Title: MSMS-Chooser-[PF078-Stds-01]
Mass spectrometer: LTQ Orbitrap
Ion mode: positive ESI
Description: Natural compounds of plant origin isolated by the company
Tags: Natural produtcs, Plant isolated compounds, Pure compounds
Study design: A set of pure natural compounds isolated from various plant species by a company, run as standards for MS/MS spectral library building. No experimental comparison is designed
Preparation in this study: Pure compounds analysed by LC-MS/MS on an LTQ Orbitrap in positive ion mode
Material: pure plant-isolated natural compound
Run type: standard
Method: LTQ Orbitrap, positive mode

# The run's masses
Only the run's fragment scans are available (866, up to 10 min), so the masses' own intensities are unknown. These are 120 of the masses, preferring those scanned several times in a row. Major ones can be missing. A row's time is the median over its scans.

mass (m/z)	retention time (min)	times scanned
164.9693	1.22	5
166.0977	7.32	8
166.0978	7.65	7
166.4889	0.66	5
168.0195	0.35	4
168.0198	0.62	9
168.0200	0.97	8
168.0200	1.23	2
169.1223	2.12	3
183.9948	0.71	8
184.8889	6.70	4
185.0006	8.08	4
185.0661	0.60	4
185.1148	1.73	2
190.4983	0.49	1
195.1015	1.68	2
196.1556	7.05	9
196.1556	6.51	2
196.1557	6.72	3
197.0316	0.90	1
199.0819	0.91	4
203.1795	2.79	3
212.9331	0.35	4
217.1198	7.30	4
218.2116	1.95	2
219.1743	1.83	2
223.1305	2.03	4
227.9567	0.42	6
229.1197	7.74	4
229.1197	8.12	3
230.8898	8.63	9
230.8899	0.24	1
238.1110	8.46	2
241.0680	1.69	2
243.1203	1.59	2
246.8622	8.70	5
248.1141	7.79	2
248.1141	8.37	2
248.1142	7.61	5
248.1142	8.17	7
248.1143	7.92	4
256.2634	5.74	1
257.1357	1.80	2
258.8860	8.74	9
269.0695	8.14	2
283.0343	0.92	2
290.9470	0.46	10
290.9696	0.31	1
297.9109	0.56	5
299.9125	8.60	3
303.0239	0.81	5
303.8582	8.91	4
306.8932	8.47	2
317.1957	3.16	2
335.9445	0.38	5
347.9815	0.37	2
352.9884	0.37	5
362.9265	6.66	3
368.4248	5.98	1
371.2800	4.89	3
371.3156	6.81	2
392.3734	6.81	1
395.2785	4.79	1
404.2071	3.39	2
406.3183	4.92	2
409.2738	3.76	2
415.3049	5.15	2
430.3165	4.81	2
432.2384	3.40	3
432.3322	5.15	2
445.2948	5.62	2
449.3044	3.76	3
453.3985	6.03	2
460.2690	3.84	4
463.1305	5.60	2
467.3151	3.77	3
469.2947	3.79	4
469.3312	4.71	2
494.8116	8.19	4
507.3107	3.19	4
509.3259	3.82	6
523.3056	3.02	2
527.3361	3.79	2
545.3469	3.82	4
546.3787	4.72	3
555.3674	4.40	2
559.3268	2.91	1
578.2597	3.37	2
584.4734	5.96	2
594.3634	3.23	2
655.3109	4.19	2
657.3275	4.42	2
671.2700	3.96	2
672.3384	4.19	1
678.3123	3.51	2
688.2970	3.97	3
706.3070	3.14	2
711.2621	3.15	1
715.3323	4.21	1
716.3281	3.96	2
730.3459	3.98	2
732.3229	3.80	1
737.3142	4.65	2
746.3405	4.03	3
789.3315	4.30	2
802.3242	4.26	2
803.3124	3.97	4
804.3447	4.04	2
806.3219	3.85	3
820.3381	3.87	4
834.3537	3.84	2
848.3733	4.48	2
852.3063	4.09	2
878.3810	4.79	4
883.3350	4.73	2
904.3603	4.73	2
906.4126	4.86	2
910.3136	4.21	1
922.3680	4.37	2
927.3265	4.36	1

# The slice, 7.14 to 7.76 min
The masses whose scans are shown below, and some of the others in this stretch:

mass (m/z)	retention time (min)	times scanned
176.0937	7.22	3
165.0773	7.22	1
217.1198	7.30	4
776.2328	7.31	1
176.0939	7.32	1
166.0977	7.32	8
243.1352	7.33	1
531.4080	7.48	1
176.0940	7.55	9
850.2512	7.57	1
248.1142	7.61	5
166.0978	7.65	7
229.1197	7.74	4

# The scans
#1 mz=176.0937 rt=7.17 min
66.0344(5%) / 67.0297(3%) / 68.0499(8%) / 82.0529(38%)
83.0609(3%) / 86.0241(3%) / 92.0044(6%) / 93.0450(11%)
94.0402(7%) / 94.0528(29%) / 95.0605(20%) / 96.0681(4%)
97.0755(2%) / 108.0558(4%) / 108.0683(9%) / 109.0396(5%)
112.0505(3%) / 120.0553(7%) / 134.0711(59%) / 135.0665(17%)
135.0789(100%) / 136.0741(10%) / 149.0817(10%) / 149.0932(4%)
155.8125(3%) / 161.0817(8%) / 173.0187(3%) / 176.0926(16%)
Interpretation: The ion is C8H10N5+.
Annotated peaks: 176.0926 = C8H10N5+ (precursor); 149.0817 = C7H9N4+ (HCN lost); 135.0789 = C7H9N3+•; 135.0665 = C6H7N4+ (C2H3N lost); 134.0711 = C7H8N3+ (CH2N2 lost); 120.0553 = C6H6N3+ (C2H4N2 lost); 95.0605 = C5H7N2+ (C3H3N3 lost); 94.0528 = C5H6N2+•; 94.0402 = C4H4N3+ (C4H6N2 lost); 93.0450 = C5H5N2+ (C3H5N3 lost); 68.0499 = C4H6N+; 66.0344 = C4H4N+

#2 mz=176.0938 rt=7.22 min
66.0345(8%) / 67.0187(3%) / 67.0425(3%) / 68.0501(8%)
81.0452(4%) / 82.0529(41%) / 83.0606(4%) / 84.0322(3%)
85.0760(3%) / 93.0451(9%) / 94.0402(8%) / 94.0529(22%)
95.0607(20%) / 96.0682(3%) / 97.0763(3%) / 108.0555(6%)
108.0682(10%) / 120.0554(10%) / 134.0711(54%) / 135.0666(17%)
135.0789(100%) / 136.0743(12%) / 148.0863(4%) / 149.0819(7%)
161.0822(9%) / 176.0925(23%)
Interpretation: The ion is C8H10N5+.
Annotated peaks: 176.0925 = C8H10N5+ (precursor); 149.0819 = C7H9N4+ (HCN lost); 135.0789 = C7H9N3+•; 135.0666 = C6H7N4+ (C2H3N lost); 134.0711 = C7H8N3+ (CH2N2 lost); 120.0554 = C6H6N3+ (C2H4N2 lost); 108.0682 = C6H8N2+•; 108.0555 = C5H6N3+ (C3H4N2 lost); 95.0607 = C5H7N2+ (C3H3N3 lost); 94.0529 = C5H6N2+•; 94.0402 = C4H4N3+ (C4H6N2 lost); 93.0451 = C5H5N2+ (C3H5N3 lost); 83.0606 = C4H7N2+ (C4H3N3 lost); 81.0452 = C4H5N2+ (C4H5N3 lost); 68.0501 = C4H6N+; 66.0345 = C4H4N+

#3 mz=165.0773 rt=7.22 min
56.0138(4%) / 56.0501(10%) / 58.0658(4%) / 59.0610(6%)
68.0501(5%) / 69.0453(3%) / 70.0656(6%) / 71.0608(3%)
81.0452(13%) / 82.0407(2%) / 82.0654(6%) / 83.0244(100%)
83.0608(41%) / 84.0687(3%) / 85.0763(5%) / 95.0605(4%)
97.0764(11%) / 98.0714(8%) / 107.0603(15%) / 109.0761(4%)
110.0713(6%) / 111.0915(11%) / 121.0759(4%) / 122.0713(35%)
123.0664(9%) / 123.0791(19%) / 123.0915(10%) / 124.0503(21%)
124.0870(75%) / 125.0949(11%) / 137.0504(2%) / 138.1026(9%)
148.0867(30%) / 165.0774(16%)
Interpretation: Best ion formula, uncertain: C7H9N4O+.
Annotated peaks: 165.0774 = C7H9N4O+ (precursor); 124.0503 = C5H6N3O+ (C2H3N lost); 123.0791 = C6H9N3+•; 123.0664 = C5H7N4+ (C2H2O lost); 122.0713 = C6H8N3+ (HNCO lost); 110.0713 = C5H8N3+ (C2HNO lost); 109.0761 = C6H9N2+ (CN2O lost); 107.0603 = C6H7N2+ (CH2N2O lost); 98.0714 = C4H8N3+ (C3HNO lost); 97.0764 = C5H9N2+ (C2N2O lost); 95.0605 = C5H7N2+ (C2H2N2O lost); 83.0608 = C4H7N2+ (C3H2N2O lost); 83.0244 = C3H3N2O+ (C4H6N2 lost); 82.0654 = C5H8N+ (C2HN3O lost); 81.0452 = C4H5N2+ (C3H4N2O lost); 70.0656 = C4H8N+ (C3HN3O lost); 68.0501 = C4H6N+ (C3H3N3O lost); 56.0501 = C3H6N+; 56.0138 = C2H2NO+

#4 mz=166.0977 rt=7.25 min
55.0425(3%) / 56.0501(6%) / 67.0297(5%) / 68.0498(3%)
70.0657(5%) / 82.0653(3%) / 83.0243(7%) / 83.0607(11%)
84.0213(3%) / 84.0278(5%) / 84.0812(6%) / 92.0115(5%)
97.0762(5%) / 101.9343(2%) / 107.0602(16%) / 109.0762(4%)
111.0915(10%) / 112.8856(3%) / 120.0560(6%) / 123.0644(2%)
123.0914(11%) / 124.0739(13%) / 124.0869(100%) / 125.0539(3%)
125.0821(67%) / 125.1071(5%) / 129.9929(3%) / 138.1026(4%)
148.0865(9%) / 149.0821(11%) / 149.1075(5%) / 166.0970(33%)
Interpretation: Ion C8H12N3O+, likely [M+H]+ of C8H11N3O; structure open.
Possible structures for C8H11N3O [M+H]+ (probability): N-(4,6-dimethylpyrimidin-2-yl)acetamide, CC(=O)Nc1nc(C)cc(C)n1 0.21; something else 0.79
Annotated peaks: 166.0970 = C8H12N3O+ (precursor); 148.0865 = C8H10N3+ (H2O lost); 138.1026 = C7H12N3+ (CO lost); 124.0869 = C6H10N3+ (C2H2O lost); 123.0914 = C7H11N2+ (HNCO lost); 120.0560 = C6H6N3+ (C2H6O lost); 111.0915 = C6H11N2+ (C2HNO lost); 107.0602 = C6H7N2+ (C2H5NO lost); 97.0762 = C5H9N2+ (C3H3NO lost); 84.0812 = C5H10N+ (C3H2N2O lost); 83.0607 = C4H7N2+ (C4H5NO lost); 83.0243 = C3H3N2O+ (C5H9N lost); 70.0657 = C4H8N+ (C4H4N2O lost); 67.0297 = C3H3N2+ (C5H9NO lost); 56.0501 = C3H6N+

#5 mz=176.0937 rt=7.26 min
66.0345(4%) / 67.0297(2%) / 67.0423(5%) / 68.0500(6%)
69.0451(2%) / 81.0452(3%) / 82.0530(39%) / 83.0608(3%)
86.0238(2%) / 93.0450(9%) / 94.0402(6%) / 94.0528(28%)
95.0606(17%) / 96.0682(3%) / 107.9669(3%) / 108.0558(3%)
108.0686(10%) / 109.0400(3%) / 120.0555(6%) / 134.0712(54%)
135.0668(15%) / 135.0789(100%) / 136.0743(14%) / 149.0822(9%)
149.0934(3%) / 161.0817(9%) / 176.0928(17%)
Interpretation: The ion is C8H10N5+.
Annotated peaks: 176.0928 = C8H10N5+ (precursor); 149.0822 = C7H9N4+ (HCN lost); 135.0789 = C7H9N3+•; 135.0668 = C6H7N4+ (C2H3N lost); 134.0712 = C7H8N3+ (CH2N2 lost); 120.0555 = C6H6N3+ (C2H4N2 lost); 108.0686 = C6H8N2+•; 95.0606 = C5H7N2+ (C3H3N3 lost); 94.0528 = C5H6N2+•; 94.0402 = C4H4N3+ (C4H6N2 lost); 93.0450 = C5H5N2+ (C3H5N3 lost); 68.0500 = C4H6N+; 66.0345 = C4H4N+

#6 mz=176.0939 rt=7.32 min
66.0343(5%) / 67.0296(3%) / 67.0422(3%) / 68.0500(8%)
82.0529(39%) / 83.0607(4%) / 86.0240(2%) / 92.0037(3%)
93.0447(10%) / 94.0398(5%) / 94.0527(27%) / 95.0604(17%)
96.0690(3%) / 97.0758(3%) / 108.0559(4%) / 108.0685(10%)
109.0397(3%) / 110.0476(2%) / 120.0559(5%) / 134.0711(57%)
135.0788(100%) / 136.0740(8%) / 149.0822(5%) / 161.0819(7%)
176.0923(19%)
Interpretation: The ion is C8H10N5+.
Annotated peaks: 176.0923 = C8H10N5+ (precursor); 149.0822 = C7H9N4+ (HCN lost); 135.0788 = C7H9N3+•; 134.0711 = C7H8N3+ (CH2N2 lost); 120.0559 = C6H6N3+ (C2H4N2 lost); 108.0685 = C6H8N2+•; 95.0604 = C5H7N2+ (C3H3N3 lost); 94.0527 = C5H6N2+•; 94.0398 = C4H4N3+ (C4H6N2 lost); 93.0447 = C5H5N2+ (C3H5N3 lost); 68.0500 = C4H6N+; 66.0343 = C4H4N+

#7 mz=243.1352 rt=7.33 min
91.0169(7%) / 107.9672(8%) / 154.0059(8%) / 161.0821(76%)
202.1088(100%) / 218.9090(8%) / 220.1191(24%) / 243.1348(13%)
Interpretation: No confident formula. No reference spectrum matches.

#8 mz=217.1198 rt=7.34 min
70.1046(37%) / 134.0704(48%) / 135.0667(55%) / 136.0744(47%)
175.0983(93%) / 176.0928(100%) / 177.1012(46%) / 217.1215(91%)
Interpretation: Best ion formula, uncertain: C10H13N6+.
Annotated peaks: 217.1215 = C10H13N6+ (precursor); 177.1012 = C8H11N5+•; 176.0928 = C8H10N5+ (C2H3N lost); 175.0983 = C9H11N4+ (CH2N2 lost); 136.0744 = C6H8N4+•; 135.0667 = C6H7N4+ (C4H6N2 lost); 134.0704 = C7H8N3+ (C3H5N3 lost)

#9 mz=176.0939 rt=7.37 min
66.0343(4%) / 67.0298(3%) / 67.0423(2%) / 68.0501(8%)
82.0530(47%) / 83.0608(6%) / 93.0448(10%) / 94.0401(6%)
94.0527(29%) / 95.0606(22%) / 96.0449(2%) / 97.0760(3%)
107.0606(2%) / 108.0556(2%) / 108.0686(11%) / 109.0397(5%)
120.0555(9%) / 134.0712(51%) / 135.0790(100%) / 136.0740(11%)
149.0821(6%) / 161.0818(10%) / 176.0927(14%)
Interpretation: The ion is C8H10N5+.
Annotated peaks: 176.0927 = C8H10N5+ (precursor); 149.0821 = C7H9N4+ (HCN lost); 135.0790 = C7H9N3+•; 134.0712 = C7H8N3+ (CH2N2 lost); 120.0555 = C6H6N3+ (C2H4N2 lost); 108.0686 = C6H8N2+•; 95.0606 = C5H7N2+ (C3H3N3 lost); 94.0527 = C5H6N2+•; 94.0401 = C4H4N3+ (C4H6N2 lost); 93.0448 = C5H5N2+ (C3H5N3 lost); 83.0608 = C4H7N2+ (C4H3N3 lost); 68.0501 = C4H6N+; 66.0343 = C4H4N+

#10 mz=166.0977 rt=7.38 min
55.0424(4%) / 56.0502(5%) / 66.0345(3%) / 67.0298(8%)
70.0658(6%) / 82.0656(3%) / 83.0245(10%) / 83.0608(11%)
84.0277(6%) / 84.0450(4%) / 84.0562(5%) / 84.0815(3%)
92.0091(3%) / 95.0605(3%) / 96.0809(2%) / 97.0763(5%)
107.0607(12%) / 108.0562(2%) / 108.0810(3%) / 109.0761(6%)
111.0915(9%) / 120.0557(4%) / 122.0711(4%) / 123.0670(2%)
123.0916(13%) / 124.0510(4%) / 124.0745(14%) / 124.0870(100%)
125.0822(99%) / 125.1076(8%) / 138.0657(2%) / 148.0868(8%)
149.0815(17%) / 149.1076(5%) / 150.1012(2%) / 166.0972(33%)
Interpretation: Ion C8H12N3O+, likely [M+H]+ of C8H11N3O; structure open.
Possible structures for C8H11N3O [M+H]+ (probability): N-(2,5-dimethylpyrimidin-4-yl)acetamide, CC(=O)Nc1nc(C)ncc1C (in silico) 0.09; CC(=O)Nc1cnc(C)nc1C (in silico) 0.04; CC(=O)Nc1nc(C)cnc1C (in silico) 0.04; something else 0.83
Annotated peaks: 166.0972 = C8H12N3O+ (precursor); 148.0868 = C8H10N3+ (H2O lost); 124.0870 = C6H10N3+ (C2H2O lost); 123.0916 = C7H11N2+ (HNCO lost); 122.0711 = C6H8N3+ (C2H4O lost); 120.0557 = C6H6N3+ (C2H6O lost); 111.0915 = C6H11N2+ (C2HNO lost); 109.0761 = C6H9N2+ (C2H3NO lost); 107.0607 = C6H7N2+ (C2H5NO lost); 97.0763 = C5H9N2+ (C3H3NO lost); 84.0562 = C3H6N3+ (C5H6O lost); 83.0608 = C4H7N2+ (C4H5NO lost); 83.0245 = C3H3N2O+ (C5H9N lost); 70.0658 = C4H8N+ (C4H4N2O lost); 67.0298 = C3H3N2+ (C5H9NO lost); 56.0502 = C3H6N+

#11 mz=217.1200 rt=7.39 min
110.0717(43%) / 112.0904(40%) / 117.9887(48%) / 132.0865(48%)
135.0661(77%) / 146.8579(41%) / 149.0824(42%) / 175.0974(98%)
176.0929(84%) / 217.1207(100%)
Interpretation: The ion is C10H13N6+. A better scan would help confirm this.
Annotated peaks: 217.1207 = C10H13N6+ (precursor); 176.0929 = C8H10N5+ (C2H3N lost); 175.0974 = C9H11N4+ (CH2N2 lost); 149.0824 = C7H9N4+ (C3H4N2 lost); 135.0661 = C6H7N4+ (C4H6N2 lost); 110.0717 = C5H8N3+

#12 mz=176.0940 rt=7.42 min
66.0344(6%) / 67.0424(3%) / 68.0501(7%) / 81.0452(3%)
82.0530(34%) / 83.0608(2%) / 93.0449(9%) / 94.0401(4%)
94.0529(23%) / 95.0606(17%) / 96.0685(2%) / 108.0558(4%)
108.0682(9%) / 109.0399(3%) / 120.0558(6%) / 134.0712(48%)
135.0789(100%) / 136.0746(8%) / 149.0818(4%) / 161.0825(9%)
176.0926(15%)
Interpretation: The ion is C8H10N5+.
Annotated peaks: 176.0926 = C8H10N5+ (precursor); 135.0789 = C7H9N3+•; 134.0712 = C7H8N3+ (CH2N2 lost); 120.0558 = C6H6N3+ (C2H4N2 lost); 95.0606 = C5H7N2+ (C3H3N3 lost); 94.0529 = C5H6N2+•; 94.0401 = C4H4N3+ (C4H6N2 lost); 93.0449 = C5H5N2+ (C3H5N3 lost); 68.0501 = C4H6N+; 66.0344 = C4H4N+

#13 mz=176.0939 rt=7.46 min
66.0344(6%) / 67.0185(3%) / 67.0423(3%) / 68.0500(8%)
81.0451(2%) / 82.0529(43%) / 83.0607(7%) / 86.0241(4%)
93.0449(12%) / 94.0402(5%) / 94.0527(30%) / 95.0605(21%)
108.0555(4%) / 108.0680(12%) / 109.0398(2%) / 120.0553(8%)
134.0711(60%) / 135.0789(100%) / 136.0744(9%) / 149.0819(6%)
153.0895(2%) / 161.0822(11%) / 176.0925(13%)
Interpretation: The ion is C8H10N5+.
Annotated peaks: 176.0925 = C8H10N5+ (precursor); 149.0819 = C7H9N4+ (HCN lost); 135.0789 = C7H9N3+•; 134.0711 = C7H8N3+ (CH2N2 lost); 120.0553 = C6H6N3+ (C2H4N2 lost); 108.0680 = C6H8N2+•; 95.0605 = C5H7N2+ (C3H3N3 lost); 94.0527 = C5H6N2+•; 94.0402 = C4H4N3+ (C4H6N2 lost); 93.0449 = C5H5N2+ (C3H5N3 lost); 83.0607 = C4H7N2+ (C4H3N3 lost); 68.0500 = C4H6N+; 66.0344 = C4H4N+

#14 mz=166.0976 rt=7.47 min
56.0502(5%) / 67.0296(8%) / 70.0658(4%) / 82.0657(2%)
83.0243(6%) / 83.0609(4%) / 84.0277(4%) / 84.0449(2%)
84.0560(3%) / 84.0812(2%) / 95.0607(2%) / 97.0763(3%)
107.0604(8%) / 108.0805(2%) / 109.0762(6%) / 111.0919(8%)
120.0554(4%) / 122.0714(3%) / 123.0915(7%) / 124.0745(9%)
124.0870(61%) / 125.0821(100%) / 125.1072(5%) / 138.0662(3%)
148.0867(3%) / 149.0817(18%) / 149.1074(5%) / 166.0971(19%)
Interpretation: Ion C8H12N3O+, likely [M+H]+ of C8H11N3O; structure open.

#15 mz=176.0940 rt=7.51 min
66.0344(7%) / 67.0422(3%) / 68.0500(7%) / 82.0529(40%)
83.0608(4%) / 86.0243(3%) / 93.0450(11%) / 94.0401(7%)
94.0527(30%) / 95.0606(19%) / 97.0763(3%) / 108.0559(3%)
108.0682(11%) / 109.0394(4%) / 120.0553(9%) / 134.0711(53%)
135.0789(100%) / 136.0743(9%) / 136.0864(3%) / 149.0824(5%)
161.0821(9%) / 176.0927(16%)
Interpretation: The ion is C8H10N5+.
Annotated peaks: 176.0927 = C8H10N5+ (precursor); 149.0824 = C7H9N4+ (HCN lost); 135.0789 = C7H9N3+•; 134.0711 = C7H8N3+ (CH2N2 lost); 120.0553 = C6H6N3+ (C2H4N2 lost); 108.0682 = C6H8N2+•; 95.0606 = C5H7N2+ (C3H3N3 lost); 94.0527 = C5H6N2+•; 94.0401 = C4H4N3+ (C4H6N2 lost); 93.0450 = C5H5N2+ (C3H5N3 lost); 83.0608 = C4H7N2+ (C4H3N3 lost); 68.0500 = C4H6N+; 66.0344 = C4H4N+

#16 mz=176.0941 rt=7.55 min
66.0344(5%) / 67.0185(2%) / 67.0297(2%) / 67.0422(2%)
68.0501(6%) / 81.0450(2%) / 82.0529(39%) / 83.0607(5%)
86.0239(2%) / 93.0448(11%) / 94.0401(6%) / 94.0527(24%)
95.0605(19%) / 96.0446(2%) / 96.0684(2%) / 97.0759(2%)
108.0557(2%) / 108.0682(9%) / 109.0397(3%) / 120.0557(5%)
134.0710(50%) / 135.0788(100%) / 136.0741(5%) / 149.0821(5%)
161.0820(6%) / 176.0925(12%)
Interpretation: The ion is C8H10N5+.
Annotated peaks: 176.0925 = C8H10N5+ (precursor); 149.0821 = C7H9N4+ (HCN lost); 135.0788 = C7H9N3+•; 134.0710 = C7H8N3+ (CH2N2 lost); 120.0557 = C6H6N3+ (C2H4N2 lost); 95.0605 = C5H7N2+ (C3H3N3 lost); 94.0527 = C5H6N2+•; 94.0401 = C4H4N3+ (C4H6N2 lost); 93.0448 = C5H5N2+ (C3H5N3 lost); 83.0607 = C4H7N2+ (C4H3N3 lost); 68.0501 = C4H6N+; 66.0344 = C4H4N+

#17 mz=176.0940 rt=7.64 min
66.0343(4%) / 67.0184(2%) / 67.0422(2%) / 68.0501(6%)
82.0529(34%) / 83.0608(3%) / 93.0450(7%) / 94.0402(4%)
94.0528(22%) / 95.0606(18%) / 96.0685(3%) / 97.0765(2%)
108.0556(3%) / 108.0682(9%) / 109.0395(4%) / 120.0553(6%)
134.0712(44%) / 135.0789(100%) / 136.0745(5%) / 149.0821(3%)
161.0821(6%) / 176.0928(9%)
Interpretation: The ion is C8H10N5+.
Annotated peaks: 176.0928 = C8H10N5+ (precursor); 135.0789 = C7H9N3+•; 134.0712 = C7H8N3+ (CH2N2 lost); 120.0553 = C6H6N3+ (C2H4N2 lost); 95.0606 = C5H7N2+ (C3H3N3 lost); 94.0528 = C5H6N2+•; 93.0450 = C5H5N2+ (C3H5N3 lost); 68.0501 = C4H6N+; 66.0343 = C4H4N+

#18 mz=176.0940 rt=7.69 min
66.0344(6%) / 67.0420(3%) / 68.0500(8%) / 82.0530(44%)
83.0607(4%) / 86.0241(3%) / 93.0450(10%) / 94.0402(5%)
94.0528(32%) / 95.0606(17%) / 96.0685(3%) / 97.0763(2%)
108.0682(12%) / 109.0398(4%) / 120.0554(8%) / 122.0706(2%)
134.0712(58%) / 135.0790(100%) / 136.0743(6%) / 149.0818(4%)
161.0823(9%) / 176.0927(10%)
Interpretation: The ion is C8H10N5+.
Annotated peaks: 176.0927 = C8H10N5+ (precursor); 135.0790 = C7H9N3+•; 134.0712 = C7H8N3+ (CH2N2 lost); 120.0554 = C6H6N3+ (C2H4N2 lost); 108.0682 = C6H8N2+•; 95.0606 = C5H7N2+ (C3H3N3 lost); 94.0528 = C5H6N2+•; 94.0402 = C4H4N3+ (C4H6N2 lost); 93.0450 = C5H5N2+ (C3H5N3 lost); 83.0607 = C4H7N2+ (C4H3N3 lost); 68.0500 = C4H6N+; 66.0344 = C4H4N+

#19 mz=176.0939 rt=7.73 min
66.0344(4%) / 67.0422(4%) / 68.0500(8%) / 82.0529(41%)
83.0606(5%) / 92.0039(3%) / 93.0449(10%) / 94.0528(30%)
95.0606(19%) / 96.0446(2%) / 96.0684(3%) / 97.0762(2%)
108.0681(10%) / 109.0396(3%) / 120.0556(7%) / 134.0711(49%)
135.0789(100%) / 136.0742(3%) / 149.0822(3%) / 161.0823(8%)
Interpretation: The ion is C8H10N5+.
Annotated peaks: 135.0789 = C7H9N3+•; 134.0711 = C7H8N3+ (CH2N2 lost); 120.0556 = C6H6N3+ (C2H4N2 lost); 108.0681 = C6H8N2+•; 95.0606 = C5H7N2+ (C3H3N3 lost); 94.0528 = C5H6N2+•; 93.0449 = C5H5N2+ (C3H5N3 lost); 83.0606 = C4H7N2+ (C4H3N3 lost); 68.0500 = C4H6N+

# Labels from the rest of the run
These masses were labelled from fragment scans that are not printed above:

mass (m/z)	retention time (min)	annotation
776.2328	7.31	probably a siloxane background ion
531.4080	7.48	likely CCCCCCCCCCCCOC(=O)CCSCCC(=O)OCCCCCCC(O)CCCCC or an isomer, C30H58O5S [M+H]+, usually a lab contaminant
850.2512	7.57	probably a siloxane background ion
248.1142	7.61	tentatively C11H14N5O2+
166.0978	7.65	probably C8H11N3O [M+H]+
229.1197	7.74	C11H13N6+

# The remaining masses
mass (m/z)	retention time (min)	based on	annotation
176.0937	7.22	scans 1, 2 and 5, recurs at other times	C8H10N5+ (perhaps background, or a peak's tail)
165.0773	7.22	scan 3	tentatively C7H9N4O+
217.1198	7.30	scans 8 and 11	tentatively C10H13N6+
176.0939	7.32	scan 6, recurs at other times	C8H10N5+ (perhaps background, or a peak's tail)
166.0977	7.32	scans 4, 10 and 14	probably C8H11N3O [M+H]+
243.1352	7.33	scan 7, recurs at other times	no label (perhaps background, or a peak's tail)
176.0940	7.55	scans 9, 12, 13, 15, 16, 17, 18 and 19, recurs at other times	C8H10N5+ (perhaps background, or a peak's tail)